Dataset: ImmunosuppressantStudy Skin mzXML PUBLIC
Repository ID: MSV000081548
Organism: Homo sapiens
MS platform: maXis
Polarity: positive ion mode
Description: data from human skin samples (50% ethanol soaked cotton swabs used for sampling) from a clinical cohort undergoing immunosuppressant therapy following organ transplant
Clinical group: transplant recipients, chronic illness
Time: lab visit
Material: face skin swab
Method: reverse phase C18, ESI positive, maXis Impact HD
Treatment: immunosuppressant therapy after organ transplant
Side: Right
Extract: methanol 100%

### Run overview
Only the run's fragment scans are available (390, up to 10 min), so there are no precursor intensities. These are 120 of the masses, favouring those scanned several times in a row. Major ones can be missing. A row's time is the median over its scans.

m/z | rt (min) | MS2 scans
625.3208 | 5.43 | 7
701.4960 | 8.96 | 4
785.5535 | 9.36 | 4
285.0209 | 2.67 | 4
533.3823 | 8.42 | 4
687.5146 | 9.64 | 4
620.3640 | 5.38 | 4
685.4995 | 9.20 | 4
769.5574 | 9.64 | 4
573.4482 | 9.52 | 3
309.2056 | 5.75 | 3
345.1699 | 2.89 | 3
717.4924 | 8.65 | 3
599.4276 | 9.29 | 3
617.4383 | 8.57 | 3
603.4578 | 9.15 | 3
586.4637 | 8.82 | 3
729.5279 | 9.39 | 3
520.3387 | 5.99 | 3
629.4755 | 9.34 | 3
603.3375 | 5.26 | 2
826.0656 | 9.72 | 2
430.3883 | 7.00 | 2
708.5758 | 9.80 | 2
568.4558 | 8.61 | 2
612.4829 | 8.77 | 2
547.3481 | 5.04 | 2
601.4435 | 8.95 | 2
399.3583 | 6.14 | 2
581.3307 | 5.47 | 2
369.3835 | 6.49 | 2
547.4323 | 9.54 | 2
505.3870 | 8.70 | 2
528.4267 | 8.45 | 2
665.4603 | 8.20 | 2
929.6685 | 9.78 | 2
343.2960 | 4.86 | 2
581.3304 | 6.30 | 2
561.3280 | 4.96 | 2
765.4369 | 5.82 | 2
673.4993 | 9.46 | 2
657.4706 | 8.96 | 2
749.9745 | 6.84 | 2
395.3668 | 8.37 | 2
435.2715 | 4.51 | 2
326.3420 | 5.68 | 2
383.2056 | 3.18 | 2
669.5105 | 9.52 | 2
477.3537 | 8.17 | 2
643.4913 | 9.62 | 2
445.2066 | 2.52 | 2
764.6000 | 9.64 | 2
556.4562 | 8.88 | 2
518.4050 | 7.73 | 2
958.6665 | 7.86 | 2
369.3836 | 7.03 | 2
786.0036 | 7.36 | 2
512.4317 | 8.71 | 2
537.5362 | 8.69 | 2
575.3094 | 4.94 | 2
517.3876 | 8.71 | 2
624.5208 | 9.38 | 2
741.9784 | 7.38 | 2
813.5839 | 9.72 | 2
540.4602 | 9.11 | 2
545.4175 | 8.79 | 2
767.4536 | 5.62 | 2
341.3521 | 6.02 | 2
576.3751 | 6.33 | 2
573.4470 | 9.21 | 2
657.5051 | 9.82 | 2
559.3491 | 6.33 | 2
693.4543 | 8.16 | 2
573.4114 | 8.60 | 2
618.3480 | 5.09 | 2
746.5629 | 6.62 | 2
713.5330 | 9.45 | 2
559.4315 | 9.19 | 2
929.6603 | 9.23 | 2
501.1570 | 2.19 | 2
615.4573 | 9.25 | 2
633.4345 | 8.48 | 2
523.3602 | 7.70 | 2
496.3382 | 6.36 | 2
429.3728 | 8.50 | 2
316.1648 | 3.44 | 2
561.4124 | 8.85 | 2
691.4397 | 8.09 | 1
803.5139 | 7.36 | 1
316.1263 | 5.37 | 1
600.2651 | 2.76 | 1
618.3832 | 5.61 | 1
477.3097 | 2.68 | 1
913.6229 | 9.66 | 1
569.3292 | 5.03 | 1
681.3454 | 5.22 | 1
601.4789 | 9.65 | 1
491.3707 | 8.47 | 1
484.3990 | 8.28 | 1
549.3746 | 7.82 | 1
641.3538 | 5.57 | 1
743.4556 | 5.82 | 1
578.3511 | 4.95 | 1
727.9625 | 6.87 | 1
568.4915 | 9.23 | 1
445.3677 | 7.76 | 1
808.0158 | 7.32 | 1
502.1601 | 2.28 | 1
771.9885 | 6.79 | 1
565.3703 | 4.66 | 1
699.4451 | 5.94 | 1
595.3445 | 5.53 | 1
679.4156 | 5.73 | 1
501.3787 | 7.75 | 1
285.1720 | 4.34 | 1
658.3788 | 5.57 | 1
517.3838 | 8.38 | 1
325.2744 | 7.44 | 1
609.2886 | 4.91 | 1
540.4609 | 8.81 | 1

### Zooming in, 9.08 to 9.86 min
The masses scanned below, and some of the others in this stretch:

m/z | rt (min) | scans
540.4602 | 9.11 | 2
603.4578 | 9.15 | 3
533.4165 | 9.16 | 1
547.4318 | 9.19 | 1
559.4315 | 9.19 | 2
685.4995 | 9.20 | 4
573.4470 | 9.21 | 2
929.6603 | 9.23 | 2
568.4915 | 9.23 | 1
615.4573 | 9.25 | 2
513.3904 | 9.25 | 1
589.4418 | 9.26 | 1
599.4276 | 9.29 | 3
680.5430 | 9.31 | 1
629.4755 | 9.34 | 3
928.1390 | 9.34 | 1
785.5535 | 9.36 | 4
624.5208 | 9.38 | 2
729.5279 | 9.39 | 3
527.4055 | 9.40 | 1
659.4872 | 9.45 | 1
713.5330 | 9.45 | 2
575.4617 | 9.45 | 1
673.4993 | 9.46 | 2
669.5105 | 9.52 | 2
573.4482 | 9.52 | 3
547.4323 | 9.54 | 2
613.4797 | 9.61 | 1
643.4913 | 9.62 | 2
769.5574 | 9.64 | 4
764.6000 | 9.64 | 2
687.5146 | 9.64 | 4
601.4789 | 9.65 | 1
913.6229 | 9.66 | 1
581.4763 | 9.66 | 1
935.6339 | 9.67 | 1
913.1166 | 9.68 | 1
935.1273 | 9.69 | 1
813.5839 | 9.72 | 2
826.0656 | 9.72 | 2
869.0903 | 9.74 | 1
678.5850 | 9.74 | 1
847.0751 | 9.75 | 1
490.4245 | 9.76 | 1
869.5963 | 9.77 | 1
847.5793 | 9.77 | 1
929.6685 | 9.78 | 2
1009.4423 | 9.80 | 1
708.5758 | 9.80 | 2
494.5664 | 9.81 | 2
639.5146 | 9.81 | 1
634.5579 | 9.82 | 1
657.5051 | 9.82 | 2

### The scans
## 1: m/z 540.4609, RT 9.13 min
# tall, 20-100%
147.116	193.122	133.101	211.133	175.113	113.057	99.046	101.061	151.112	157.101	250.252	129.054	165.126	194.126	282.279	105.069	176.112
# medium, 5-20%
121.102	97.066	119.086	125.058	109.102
Ion formula probably C32H62NO5+. (p = 0.58).
Assigned peaks:
282.279 C18H36NO+
250.252 C17H32N+
211.133 C12H19O3+
193.122 C12H17O2+
157.101 C12H13+
151.112 C10H15O+
147.116 C11H15+
133.101 C10H13+
129.054 C6H9O3+
121.102 C9H13+
119.086 C9H11+
109.102 C8H13+
105.069 C8H9+
97.066 C6H9O+

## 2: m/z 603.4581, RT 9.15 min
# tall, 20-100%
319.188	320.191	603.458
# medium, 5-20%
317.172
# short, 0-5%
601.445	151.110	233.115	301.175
Ion formula probably C35H64NaO6+. (p = 0.56).
Assigned peaks:
603.458 C35H64NaO6+ (precursor)
319.188 C17H28NaO4+
317.172 C17H26NaO4+
Candidates for C35H64O6 [M+Na]+, with the chance of each:
4% Longifolicin, CCCCCCCCCCCCCCC(O)C1CCC(C(O)CCC(O)CCCCCCCC2=CC(C)OC2=O)O1
4% Murisolin, CCCCCCCCCCCCC(O)C1CCC(C(O)CCCCCCCCCCC(O)CC2=CC(C)OC2=O)O1
3% Corossoline, CCCCCCCCCCCCC(O)C1CCC(C(O)CCCCC(O)CCCCCCCC2=CC(C)OC2=O)O1
89% not listed

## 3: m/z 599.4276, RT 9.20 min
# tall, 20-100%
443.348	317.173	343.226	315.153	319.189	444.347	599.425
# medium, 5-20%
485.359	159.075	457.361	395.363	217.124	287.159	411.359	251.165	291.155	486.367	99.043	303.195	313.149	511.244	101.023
Fragments with one fitting formula: 101.023 C4H5O3+.

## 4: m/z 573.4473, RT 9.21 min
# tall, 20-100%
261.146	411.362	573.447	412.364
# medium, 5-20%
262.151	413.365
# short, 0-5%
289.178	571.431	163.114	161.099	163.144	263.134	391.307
Ion formula probably C36H61O5+. This scan alone may not settle the call.

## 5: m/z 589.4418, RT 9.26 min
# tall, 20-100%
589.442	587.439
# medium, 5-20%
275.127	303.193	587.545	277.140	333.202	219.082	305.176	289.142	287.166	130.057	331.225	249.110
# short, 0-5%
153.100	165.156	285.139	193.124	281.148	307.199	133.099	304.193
Ion formula probably C36H61O6+. This scan alone may not settle the call.

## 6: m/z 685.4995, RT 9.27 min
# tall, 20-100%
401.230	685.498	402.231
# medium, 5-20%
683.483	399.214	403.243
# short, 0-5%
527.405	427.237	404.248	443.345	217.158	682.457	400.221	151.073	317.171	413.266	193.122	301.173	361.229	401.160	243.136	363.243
Ion formula probably C40H70NaO7+. (p = 0.64).
Assigned peaks:
685.498 C40H70NaO7+ (precursor)
527.405 C32H56NaO4+ (C8H14O3 lost)
403.243 C22H36NaO5+
401.230 C22H34NaO5+
399.214 C22H32NaO5+

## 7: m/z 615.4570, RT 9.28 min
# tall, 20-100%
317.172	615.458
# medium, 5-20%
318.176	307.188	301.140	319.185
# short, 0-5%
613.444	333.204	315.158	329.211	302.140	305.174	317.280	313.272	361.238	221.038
Ion formula probably C36H64NaO6+. (p = 0.57).
Assigned peaks:
615.458 C36H64NaO6+ (precursor)
317.172 C17H26NaO4+
307.188 C16H28NaO4+
301.140 C16H22NaO4+
Candidates for C36H64O6 [M+Na]+, with the chance of each:
17% CCCCCCCCCCCC=CCCC(O)C(O)CCC(O)C1CCC(CCCCCCCC2=CC(C)OC2=O)O1
9% CCCCCCCCCCC(O)C1CCC(C2CCC(C(O)CCCCCCCCCCCC3=CC(C)OC3=O)O2)O1
8% calamistrin E, CCCCCCCCCC=CCCC(O)C1CCC(C(O)CCCCCCCCCC(O)CCC2=CC(C)OC2=O)O1
6% CCCCCCCCCCC(O)C1CCC(C2CCC(C(O)CCCCCCCCC(O)CC3=CC(C)OC3=O)C2)O1
60% not listed

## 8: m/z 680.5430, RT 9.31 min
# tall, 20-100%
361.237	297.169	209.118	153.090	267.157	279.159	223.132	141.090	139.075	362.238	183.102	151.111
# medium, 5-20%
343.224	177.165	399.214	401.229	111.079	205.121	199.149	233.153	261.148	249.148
Unassigned.

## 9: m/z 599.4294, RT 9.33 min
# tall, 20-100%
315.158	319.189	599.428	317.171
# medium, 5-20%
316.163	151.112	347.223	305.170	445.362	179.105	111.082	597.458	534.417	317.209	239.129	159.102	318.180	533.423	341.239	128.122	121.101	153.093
Fragments with one fitting formula: 121.101 C9H13+.

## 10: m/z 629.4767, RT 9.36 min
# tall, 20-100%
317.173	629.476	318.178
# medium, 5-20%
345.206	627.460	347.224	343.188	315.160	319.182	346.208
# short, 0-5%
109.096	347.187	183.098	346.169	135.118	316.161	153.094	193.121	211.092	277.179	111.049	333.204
Ion formula probably C37H66NaO6+. This ion alone may not settle the call. (p = 0.52).
Assigned peaks:
629.476 C37H66NaO6+ (precursor)
347.224 C21H31O4+
343.188 C19H28NaO4+

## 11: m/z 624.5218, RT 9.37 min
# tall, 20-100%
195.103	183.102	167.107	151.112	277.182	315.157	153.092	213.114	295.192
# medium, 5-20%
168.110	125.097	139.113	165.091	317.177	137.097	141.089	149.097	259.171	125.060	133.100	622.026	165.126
Ion formula probably C37H70NO6+. (p = 0.67).
Assigned peaks:
295.192 C17H27O4+
277.182 C20H23N+•
259.171 C17H23O2+
213.114 C14H15NO+•
195.103 C11H15O3+
183.102 C10H15O3+
167.107 C10H15O2+
165.091 C10H13O2+
153.092 C9H13O2+
151.112 C10H15O+
133.100 C10H13+
125.097 C8H13O+
125.060 C7H9O2+

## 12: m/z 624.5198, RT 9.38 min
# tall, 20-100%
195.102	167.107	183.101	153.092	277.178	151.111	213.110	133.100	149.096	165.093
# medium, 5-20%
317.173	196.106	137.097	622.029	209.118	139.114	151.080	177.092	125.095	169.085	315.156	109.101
Ion formula probably C37H70NO6+. (p = 0.67).
Assigned peaks:
317.173 C19H25O4+
277.178 C17H25O3+
209.118 C12H17O3+
195.102 C11H15O3+
183.101 C10H15O3+
177.092 C11H13O2+
167.107 C10H15O2+
153.092 C9H13O2+
151.111 C10H15O+
149.096 C10H13O+
137.097 C9H13O+
125.095 C8H13O+
109.101 C8H13+

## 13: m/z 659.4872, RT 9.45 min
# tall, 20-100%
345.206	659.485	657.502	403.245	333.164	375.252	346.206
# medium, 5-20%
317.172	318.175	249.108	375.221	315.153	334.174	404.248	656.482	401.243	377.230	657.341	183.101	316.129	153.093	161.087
Ion formula probably C40H67O7+.

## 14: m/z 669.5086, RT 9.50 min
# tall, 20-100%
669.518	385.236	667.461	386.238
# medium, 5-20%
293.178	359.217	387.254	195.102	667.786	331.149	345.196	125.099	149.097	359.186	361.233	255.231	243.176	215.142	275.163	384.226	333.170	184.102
Fragments with one fitting formula: 149.097 C10H13O+.

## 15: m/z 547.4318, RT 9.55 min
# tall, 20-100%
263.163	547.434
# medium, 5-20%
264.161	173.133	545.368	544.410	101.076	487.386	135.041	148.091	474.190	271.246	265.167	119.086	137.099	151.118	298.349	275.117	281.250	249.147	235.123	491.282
Fragments with one fitting formula: 173.133 C13H17+, 119.086 C9H11+.

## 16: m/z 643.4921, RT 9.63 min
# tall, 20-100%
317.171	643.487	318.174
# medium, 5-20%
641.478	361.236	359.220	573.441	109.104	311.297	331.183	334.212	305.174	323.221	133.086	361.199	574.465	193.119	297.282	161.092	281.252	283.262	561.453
Fragments with one fitting formula: 161.092 C6H13N2O3+.

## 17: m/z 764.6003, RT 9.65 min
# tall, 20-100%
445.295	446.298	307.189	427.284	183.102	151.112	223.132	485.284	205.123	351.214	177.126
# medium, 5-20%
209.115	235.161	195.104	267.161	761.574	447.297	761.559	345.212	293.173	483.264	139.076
Fragments with one fitting formula: 151.112 C10H15O+.

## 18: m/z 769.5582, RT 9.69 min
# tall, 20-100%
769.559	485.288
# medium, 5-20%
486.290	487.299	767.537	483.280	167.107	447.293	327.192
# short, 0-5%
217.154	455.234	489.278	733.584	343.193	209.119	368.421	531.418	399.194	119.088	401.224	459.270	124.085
Ion formula probably C45H78NaO8+. (p = 0.53).
Assigned peaks:
769.559 C45H78NaO8+ (precursor)
531.418 C35H56NaO2+
485.288 C27H42NaO6+
459.270 C25H40NaO6+
343.193 C21H27O4+
327.192 C19H28NaO3+
167.107 C10H15O2+

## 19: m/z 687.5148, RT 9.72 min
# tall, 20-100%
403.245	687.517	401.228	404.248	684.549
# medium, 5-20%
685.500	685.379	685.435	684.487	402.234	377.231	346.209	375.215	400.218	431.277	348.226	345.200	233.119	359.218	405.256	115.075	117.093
Ion formula probably C42H71O7+. This scan alone may not settle the call.

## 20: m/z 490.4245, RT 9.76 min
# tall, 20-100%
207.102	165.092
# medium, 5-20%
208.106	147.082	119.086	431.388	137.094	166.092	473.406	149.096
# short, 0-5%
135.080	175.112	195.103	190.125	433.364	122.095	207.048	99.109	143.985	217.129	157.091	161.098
Tentatively alpha-TOCHOPHERYL ACETATE, CC(=O)Oc1c(C)c(C)c2c(c1C)CCC(C)(CCCC(C)CCCC(C)CCCC(C)C)O2 or a related isomer (C31H52O3, [M+NH4]+). (p = 0.59). Likely class: Prenol lipids.
Assigned peaks:
431.388 C29H51O2+ (C2H5NO lost)
207.102 C12H15O3+
195.103 C11H15O3+
175.112 C12H15O+
165.092 C10H13O2+
149.096 C10H13O+
135.080 C9H11O+
119.086 C9H11+

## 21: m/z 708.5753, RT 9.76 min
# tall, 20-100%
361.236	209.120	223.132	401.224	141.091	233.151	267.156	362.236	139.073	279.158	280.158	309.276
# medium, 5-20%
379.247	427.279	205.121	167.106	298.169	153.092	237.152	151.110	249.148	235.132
No confident match or formula.

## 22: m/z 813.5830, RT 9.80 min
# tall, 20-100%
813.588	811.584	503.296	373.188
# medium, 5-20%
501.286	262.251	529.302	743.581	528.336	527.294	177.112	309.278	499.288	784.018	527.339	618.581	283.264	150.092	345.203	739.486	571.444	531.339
Fragments with one fitting formula: 150.092 C9H12NO+.

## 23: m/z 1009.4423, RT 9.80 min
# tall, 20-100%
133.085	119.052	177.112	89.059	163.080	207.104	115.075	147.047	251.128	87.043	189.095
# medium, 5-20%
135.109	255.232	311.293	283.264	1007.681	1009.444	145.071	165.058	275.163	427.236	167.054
Fragments with one fitting formula: 89.059 C4H9O2+, 87.043 C4H7O2+. Often a marker: 89.059 (polyethylene glycol unit); isomers are possible.

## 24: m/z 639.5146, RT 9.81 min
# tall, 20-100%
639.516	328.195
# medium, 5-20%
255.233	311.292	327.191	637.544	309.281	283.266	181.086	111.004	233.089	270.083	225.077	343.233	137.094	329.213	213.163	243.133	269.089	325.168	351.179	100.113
Fragments with one fitting formula: 100.113 C6H14N+.

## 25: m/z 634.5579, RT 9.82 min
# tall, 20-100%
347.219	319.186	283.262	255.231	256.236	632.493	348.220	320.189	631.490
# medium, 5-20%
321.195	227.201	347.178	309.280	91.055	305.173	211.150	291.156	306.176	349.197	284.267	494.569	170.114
Fragments with one fitting formula: 91.055 C7H7+.

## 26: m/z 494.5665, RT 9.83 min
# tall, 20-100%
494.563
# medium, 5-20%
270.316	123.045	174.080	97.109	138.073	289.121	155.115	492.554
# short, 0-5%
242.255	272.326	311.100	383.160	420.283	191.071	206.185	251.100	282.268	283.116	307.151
Ion formula probably C34H72N+.

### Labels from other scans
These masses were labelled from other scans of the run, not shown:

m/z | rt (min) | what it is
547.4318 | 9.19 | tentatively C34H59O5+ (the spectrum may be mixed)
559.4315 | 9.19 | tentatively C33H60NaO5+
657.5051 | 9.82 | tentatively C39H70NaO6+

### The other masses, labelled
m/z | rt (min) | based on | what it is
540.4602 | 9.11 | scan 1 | tentatively C32H62NO5+
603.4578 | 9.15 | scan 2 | tentatively C35H64NaO6+
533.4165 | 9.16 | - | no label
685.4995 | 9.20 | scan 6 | tentatively C40H70NaO7+
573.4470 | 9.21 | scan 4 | tentatively C36H61O5+
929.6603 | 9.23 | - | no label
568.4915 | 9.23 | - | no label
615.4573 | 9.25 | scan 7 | tentatively C36H64NaO6+
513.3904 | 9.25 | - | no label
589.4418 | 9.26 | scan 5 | tentatively C36H61O6+
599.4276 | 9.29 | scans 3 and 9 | no label
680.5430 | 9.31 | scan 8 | no label
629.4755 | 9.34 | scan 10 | tentatively C37H66NaO6+
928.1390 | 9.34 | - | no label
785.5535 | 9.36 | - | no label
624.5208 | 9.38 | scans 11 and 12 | tentatively C37H70NO6+
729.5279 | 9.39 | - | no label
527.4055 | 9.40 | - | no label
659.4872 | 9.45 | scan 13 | tentatively C40H67O7+
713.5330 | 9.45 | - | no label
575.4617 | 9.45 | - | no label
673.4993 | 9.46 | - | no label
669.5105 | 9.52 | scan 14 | no label
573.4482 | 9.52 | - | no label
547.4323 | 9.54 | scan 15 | no label
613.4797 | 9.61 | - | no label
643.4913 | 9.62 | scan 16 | no label
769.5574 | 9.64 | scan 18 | tentatively C45H78NaO8+
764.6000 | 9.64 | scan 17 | no label
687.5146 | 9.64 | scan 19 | tentatively C42H71O7+
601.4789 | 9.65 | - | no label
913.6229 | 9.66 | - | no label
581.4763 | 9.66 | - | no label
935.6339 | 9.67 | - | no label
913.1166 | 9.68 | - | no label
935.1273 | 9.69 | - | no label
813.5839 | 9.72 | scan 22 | no label
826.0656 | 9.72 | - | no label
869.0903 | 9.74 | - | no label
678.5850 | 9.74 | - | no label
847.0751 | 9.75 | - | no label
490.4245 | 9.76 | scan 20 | tentatively alpha-TOCHOPHERYL ACETATE or an isomer, C31H52O3 [M+NH4]+
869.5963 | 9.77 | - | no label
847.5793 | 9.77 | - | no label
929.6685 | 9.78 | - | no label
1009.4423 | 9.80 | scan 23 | no label
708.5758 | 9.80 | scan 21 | no label
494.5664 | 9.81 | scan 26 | tentatively C34H72N+
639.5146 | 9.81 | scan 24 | no label
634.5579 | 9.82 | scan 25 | no label